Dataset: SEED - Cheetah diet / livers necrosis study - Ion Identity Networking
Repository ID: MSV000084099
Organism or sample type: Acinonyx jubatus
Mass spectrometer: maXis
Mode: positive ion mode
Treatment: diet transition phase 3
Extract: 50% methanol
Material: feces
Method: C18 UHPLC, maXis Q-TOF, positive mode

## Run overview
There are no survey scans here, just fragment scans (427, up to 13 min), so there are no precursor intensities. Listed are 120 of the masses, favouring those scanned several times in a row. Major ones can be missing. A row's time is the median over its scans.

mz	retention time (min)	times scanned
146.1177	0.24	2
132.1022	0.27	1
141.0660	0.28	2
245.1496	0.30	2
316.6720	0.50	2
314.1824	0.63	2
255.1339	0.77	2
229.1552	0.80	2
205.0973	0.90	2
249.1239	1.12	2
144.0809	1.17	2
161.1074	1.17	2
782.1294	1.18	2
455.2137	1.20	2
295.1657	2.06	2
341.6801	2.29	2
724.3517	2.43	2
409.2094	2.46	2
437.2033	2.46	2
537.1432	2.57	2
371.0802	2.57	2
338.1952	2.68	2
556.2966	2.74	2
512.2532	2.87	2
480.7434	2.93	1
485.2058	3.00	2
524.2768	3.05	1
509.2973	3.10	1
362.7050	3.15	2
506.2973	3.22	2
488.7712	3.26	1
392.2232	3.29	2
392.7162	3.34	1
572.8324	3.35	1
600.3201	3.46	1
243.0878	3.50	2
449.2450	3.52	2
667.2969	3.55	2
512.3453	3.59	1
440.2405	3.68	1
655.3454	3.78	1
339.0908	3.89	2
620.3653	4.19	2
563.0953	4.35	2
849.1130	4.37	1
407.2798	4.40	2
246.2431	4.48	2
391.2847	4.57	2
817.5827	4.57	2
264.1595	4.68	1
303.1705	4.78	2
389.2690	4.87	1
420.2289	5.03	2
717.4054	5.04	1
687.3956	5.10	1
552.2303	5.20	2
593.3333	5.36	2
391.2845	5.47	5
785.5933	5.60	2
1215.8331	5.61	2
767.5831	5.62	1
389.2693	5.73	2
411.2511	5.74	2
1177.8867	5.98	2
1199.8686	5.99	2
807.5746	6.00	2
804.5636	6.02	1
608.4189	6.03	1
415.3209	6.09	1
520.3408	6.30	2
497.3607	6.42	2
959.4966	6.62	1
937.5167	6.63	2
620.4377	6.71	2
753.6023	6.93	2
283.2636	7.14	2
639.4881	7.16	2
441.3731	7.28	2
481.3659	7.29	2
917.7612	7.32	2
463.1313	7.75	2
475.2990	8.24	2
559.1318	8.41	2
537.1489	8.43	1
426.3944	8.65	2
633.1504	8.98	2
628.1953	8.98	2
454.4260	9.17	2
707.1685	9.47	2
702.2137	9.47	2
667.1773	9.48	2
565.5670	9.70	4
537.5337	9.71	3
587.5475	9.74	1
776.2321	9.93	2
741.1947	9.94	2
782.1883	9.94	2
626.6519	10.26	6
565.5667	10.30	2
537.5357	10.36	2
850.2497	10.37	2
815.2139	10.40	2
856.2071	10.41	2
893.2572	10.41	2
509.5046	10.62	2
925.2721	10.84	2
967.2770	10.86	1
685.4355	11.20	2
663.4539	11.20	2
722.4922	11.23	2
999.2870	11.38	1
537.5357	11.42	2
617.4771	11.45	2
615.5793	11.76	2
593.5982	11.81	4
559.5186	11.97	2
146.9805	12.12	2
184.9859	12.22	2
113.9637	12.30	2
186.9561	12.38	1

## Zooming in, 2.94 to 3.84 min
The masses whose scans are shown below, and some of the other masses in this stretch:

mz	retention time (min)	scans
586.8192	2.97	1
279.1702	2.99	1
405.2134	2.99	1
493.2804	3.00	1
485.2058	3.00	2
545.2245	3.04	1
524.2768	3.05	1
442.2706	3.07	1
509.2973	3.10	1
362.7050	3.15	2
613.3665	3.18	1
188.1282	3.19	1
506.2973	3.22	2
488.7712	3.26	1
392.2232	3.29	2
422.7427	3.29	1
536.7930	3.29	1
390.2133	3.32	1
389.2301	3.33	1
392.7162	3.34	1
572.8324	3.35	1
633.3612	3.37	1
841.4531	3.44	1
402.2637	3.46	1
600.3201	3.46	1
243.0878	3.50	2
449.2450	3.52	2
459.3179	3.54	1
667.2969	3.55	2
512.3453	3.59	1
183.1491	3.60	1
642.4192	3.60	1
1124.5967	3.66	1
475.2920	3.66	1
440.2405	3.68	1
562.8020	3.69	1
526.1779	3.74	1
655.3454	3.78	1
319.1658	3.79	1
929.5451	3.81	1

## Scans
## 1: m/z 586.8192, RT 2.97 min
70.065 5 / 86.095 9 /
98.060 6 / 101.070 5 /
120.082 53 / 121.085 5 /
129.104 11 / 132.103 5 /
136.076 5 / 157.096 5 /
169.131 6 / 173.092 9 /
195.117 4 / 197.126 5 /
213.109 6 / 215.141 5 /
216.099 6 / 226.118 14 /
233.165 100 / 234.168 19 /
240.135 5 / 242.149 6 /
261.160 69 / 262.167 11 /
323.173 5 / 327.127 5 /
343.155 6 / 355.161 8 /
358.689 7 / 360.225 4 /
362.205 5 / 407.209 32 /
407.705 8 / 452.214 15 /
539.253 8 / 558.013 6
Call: By mass alone: 173.092 C7H13N2O3+, 98.060 C5H8NO+, 70.065 C4H8N+.

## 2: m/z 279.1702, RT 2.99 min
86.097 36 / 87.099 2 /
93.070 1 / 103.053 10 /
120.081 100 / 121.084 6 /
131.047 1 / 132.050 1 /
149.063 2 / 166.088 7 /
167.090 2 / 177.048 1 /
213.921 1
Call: Tentatively H-Phe-Leu-OH, CC(C)CC(NC(=O)C(N)Cc1ccccc1)C(=O)O or a related isomer (C15H22N2O3, [M+H]+). Confidence 0.55. Likely class: Carboxylic acids and derivatives.
Peaks: 86.097: C5H12N+ | 120.081: C8H10N+

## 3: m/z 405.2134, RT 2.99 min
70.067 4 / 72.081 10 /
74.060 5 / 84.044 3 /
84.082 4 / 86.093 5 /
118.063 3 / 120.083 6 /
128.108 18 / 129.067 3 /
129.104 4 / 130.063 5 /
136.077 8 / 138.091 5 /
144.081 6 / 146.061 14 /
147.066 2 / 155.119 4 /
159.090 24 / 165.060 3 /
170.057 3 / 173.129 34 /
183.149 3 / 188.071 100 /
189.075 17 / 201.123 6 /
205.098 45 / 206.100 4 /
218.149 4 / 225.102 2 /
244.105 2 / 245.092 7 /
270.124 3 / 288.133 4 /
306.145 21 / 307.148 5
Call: [M+H]+ of C20H28N4O5; probably CC(C)C(N)C(=O)NC(C(=O)NC(Cc1c[nH]c2ccccc12)C(=O)O)C(C)O or a near isomer. Confidence 0.73. Likely class: Polypeptides.
Peaks: 72.081: C4H10N+ | 74.060: C3H8NO+ | 128.108: C7H14NO+ | 136.077: C8H10NO+ | 138.091: C8H12NO+ | 144.081: C10H10N+ | 146.061: C9H8NO+ | 173.129: C8H17N2O2+ | 188.071: C11H10NO2+ | 201.123: C9H17N2O3+ | 205.098: C11H13N2O2+ | 245.092: C13H13N2O3+ | 306.145: C15H20N3O4+ loss of C5H9NO

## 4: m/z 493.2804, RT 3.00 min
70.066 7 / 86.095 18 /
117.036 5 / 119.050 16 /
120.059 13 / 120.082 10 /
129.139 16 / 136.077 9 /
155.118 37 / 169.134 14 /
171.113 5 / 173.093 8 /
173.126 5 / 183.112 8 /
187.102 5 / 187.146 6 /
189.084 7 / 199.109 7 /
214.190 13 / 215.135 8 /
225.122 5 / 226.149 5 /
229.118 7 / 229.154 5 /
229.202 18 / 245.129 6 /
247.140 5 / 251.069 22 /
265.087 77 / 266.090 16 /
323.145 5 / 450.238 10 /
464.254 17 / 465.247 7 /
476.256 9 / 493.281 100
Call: Ion C28H37N4O4+, likely [M+H]+ of C28H36N4O4; structure open. This scan alone may not settle the call. Confidence 0.84.
Ranked candidates for C28H36N4O4 [M+H]+: O=C1C2c3cc(ccc3OC2c2ccc(O)cc2)C2CC(O)=NCCCN1CCCCNCCCN2, p=22% | O=C1CC2NCCCNCCCCN(CCCN1)C(=O)C=Cc1ccc(O)c(c1)Oc1ccc2cc1, p=12% | O=C1CC2NCCCNCCCCN(CCCN1)C(=O)C1c3c(cccc32)OC1c1ccc(O)cc1, p=12% | something else, p=54%
Peaks: 70.066: C4H8N+ | 119.050: C8H7O+ | 120.082: C8H10N+ | 129.139: C7H17N2+ | 155.118: C8H15N2O+ | 169.134: C9H17N2O+ | 171.113: C8H15N2O2+ | 173.093: C7H13N2O3+ | 183.112: C9H15N2O2+ | 199.109: C9H15N2O3+ | 229.118: C10H17N2O4+ | 229.154: C11H21N2O3+ | 229.202: C11H25N4O+ | 245.129: C14H17N2O2+ | 247.140: C9H19N4O4+ | 251.069: C14H9N3O2+• | 265.087: C17H13O3+ | 450.238: C26H32N3O4+ loss of C2H5N | 464.254: C27H34N3O4+ loss of CH3N | 476.256: C28H34N3O4+ loss of NH3 | 493.281: precursor

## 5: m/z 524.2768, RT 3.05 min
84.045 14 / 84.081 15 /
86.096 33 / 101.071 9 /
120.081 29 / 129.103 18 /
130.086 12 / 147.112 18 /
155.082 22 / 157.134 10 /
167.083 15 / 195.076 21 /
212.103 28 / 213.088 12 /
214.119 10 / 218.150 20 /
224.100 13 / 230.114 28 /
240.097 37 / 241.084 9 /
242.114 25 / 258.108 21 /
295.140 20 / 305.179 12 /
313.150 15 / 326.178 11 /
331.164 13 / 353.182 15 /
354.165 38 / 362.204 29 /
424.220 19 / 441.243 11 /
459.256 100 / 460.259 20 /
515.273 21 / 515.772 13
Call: By mass alone: 157.134 C8H17N2O+, 155.082 C7H11N2O2+, 130.086 C6H12NO2+, 129.103 C6H13N2O+, 120.081 C8H10N+, 101.071 C4H9N2O+, 86.096 C5H12N+, 84.081 C5H10N+. Commonly read as 120.081 (phenylalanine immonium), 86.096 (leucine or isoleucine immonium), though other structures fit.

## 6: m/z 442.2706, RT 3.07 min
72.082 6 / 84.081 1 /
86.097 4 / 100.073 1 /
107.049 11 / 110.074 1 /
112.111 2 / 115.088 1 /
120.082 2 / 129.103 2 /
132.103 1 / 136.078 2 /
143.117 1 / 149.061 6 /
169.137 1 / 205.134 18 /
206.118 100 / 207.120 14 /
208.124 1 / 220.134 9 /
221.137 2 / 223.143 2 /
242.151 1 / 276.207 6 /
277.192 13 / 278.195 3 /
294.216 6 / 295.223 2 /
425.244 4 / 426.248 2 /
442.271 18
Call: Ion C25H36N3O4+, likely [M+H]+ of C25H35N3O4; structure open. Confidence 0.86.
Ranked candidates for C25H35N3O4 [M+H]+: NCCCCN(CCCNC(=O)CCc1ccc(O)cc1)C(=O)CCc1ccc(O)cc1 (in silico), p=11% | O=C(CCc1ccc(O)cc1)NCCCCNCCCNC(=O)CCc1ccc(O)cc1 (in silico), p=5% | something else, p=84%
Peaks: 72.082: C4H10N+ | 107.049: C7H7O+ | 149.061: C9H9O2+ | 205.134: C12H17N2O+ | 206.118: C12H16NO2+ | 220.134: C13H18NO2+ | 276.207: C16H26N3O+ | 277.192: C16H25N2O2+ | 425.244: C25H33N2O4+ loss of NH3 | 442.271: precursor

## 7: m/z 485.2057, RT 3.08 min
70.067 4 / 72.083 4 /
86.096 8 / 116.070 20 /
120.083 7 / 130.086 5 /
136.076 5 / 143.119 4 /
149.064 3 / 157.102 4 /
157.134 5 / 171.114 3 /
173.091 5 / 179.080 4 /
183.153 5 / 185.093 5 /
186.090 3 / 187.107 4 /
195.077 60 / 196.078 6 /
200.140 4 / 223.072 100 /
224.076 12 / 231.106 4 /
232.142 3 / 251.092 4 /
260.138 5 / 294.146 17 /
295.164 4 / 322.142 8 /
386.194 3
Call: By mass alone: 157.134 C8H17N2O+, 116.070 C5H10NO2+, 86.096 C5H12N+.

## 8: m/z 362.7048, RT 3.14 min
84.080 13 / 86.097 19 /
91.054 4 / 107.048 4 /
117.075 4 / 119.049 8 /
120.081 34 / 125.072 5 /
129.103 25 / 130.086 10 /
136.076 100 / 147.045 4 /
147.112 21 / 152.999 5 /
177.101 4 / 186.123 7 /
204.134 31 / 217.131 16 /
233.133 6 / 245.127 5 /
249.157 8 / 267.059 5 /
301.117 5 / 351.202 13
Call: By mass alone: 136.076 C8H10NO+, 129.103 C6H13N2O+, 120.081 C8H10N+, 86.097 C5H12N+. Commonly read as 136.076 (tyrosine immonium), 120.081 (phenylalanine immonium), 86.097 (leucine or isoleucine immonium), though other structures fit.

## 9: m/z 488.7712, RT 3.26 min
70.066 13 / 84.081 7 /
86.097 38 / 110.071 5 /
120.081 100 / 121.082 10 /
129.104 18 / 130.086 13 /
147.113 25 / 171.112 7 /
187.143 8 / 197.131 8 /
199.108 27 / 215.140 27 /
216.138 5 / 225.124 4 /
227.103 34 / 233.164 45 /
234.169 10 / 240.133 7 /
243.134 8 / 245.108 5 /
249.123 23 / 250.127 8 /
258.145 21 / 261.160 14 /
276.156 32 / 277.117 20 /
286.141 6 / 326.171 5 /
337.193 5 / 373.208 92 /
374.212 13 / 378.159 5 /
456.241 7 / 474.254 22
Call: By mass alone: 147.113 C6H15N2O2+, 130.086 C6H12NO2+, 120.081 C8H10N+, 86.097 C5H12N+, 84.081 C5H10N+. Commonly read as 120.081 (phenylalanine immonium), 86.097 (leucine or isoleucine immonium), though other structures fit.

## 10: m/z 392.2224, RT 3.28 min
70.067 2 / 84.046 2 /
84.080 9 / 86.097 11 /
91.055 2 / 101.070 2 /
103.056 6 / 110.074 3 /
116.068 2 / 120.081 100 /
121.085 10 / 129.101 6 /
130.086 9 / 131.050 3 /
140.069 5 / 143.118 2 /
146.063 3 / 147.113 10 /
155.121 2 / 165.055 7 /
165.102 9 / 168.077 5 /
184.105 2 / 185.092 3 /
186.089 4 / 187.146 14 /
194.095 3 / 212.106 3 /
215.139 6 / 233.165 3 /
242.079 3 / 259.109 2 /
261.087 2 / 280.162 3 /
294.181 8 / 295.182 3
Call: By mass alone: 147.113 C6H15N2O2+, 120.081 C8H10N+, 84.080 C5H10N+. Commonly read as 120.081 (phenylalanine immonium), though other structures fit.

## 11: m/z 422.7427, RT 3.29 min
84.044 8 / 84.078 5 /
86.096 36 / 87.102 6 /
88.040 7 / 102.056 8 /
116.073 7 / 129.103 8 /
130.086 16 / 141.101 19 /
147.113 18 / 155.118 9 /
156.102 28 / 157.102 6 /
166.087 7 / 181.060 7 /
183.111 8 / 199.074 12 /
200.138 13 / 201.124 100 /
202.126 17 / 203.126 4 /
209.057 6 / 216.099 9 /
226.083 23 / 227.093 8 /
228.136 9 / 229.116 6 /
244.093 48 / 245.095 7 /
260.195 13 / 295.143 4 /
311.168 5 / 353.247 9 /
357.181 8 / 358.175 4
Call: By mass alone: 166.087 C9H12NO2+, 157.102 C12H13+, 156.102 C8H14NO2+, 155.118 C8H15N2O+, 147.113 C6H15N2O2+, 130.086 C6H12NO2+, 129.103 C6H13N2O+, 102.056 C4H8NO2+, 86.096 C5H12N+. Commonly read as 86.096 (leucine or isoleucine immonium), though other structures fit.

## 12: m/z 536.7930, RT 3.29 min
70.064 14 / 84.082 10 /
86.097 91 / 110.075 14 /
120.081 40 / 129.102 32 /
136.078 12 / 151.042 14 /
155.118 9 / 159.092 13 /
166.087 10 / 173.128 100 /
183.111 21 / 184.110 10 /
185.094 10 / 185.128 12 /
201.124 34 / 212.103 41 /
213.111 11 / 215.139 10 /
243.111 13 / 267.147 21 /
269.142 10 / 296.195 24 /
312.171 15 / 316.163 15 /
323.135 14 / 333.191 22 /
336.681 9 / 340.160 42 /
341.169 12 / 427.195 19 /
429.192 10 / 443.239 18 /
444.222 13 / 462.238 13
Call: By mass alone: 166.087 C9H12NO2+, 159.092 C10H11N2+, 155.118 C8H15N2O+, 129.102 C6H13N2O+, 120.081 C8H10N+, 86.097 C5H12N+. Commonly read as 120.081 (phenylalanine immonium), 86.097 (leucine or isoleucine immonium), though other structures fit.

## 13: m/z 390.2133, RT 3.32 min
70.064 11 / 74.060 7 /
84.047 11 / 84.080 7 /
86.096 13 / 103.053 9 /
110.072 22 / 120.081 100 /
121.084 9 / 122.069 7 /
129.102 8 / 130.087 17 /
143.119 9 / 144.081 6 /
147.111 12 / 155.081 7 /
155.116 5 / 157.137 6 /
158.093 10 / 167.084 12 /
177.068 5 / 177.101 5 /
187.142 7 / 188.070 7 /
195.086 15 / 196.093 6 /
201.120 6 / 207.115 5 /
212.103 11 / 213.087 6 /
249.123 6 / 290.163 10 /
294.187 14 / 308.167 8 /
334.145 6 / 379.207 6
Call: By mass alone: 158.093 C6H12N3O2+, 144.081 C10H10N+, 129.102 C6H13N2O+, 120.081 C8H10N+, 86.096 C5H12N+, 84.080 C5H10N+, 74.060 C3H8NO+. Commonly read as 120.081 (phenylalanine immonium), though other structures fit.

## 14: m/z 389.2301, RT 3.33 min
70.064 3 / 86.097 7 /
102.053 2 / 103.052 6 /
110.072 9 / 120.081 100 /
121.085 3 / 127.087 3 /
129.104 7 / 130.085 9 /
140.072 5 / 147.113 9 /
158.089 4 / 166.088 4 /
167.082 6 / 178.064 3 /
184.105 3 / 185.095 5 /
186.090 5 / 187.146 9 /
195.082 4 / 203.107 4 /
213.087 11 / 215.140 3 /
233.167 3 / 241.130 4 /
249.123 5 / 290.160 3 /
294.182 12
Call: By mass alone: 167.082 C8H11N2O2+, 147.113 C6H15N2O2+, 120.081 C8H10N+. Commonly read as 120.081 (phenylalanine immonium), though other structures fit.

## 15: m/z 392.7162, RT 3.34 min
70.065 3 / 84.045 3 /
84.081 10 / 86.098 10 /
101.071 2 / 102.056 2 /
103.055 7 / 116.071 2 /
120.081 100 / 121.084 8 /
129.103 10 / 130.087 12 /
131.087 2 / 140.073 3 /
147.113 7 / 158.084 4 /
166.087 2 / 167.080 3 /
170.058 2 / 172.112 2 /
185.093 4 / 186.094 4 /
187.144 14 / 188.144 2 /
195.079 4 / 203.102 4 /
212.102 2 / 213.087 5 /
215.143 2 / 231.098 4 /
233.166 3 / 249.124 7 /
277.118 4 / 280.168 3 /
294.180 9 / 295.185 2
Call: By mass alone: 147.113 C6H15N2O2+, 130.087 C6H12NO2+, 129.103 C6H13N2O+, 120.081 C8H10N+, 103.055 C8H7+, 84.081 C5H10N+. Commonly read as 120.081 (phenylalanine immonium), though other structures fit.

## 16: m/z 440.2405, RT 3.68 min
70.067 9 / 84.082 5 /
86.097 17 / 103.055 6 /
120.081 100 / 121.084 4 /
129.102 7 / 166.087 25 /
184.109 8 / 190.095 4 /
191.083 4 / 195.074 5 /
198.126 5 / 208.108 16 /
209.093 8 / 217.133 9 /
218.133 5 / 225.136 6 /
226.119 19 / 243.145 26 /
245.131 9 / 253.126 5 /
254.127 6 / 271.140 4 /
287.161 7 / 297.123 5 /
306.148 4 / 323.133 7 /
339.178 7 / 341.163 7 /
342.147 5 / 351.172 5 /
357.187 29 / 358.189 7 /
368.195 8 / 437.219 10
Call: By mass alone: 120.081 C8H10N+, 103.055 C8H7+, 86.097 C5H12N+. Commonly read as 120.081 (phenylalanine immonium), 86.097 (leucine or isoleucine immonium), though other structures fit.

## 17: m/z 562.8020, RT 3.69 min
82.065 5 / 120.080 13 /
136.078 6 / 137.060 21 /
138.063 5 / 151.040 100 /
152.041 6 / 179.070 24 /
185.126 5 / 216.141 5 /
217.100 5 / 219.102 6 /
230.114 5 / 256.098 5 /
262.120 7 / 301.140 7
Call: By mass alone: 137.060 C8H9O2+, 120.080 C8H10N+, 82.065 C5H8N+.

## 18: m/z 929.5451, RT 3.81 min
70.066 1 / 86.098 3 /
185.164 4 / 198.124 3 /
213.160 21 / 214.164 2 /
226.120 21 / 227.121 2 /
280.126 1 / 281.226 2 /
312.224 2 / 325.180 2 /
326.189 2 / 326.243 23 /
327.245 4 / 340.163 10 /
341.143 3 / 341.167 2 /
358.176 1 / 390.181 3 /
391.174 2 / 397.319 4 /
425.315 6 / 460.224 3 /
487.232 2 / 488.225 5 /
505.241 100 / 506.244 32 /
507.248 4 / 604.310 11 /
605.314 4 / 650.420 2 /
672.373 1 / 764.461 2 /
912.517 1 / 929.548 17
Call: Ion C45H73N10O11+, likely [M+H]+ of C45H72N10O11; structure open. Confidence 0.73.
Peaks: 213.160: C11H21N2O2+ | 226.120: C12H18O4+• | 326.243: C15H30N6O2+• | 604.310: C28H42N7O8+ | 929.548: precursor

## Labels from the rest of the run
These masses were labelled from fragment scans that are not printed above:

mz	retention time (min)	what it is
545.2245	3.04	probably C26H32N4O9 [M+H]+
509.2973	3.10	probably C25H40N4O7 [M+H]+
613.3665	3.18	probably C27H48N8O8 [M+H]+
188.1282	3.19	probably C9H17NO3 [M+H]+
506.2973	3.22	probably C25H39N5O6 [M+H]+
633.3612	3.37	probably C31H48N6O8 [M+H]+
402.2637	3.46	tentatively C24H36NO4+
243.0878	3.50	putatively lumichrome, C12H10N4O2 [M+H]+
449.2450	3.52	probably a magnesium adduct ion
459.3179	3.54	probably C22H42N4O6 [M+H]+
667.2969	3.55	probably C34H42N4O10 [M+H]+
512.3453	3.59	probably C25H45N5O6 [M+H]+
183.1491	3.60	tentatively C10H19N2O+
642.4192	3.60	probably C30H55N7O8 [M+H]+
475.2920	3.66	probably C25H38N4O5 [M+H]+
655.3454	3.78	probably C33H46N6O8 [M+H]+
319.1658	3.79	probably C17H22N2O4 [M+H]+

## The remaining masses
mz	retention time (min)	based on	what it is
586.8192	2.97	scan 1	unlabelled
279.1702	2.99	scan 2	tentatively H-Phe-Leu-OH or an isomer, C15H22N2O3 [M+H]+
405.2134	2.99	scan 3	likely CC(C)C(N)C(=O)NC(C(=O)NC(Cc1c[nH]c2ccccc12)C(=O)O)C(C)O or an isomer, C20H28N4O5 [M+H]+
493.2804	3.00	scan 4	probably C28H36N4O4 [M+H]+
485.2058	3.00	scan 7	unlabelled
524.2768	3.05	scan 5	unlabelled
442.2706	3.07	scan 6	probably C25H35N3O4 [M+H]+
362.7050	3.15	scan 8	unlabelled
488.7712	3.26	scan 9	unlabelled
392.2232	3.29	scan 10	unlabelled
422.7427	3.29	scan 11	unlabelled
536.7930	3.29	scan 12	unlabelled
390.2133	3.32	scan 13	unlabelled
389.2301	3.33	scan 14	unlabelled
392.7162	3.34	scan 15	unlabelled
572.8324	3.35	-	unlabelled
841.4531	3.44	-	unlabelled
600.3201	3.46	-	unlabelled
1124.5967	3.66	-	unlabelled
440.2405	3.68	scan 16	unlabelled
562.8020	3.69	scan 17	unlabelled
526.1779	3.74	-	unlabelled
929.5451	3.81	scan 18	probably C45H72N10O11 [M+H]+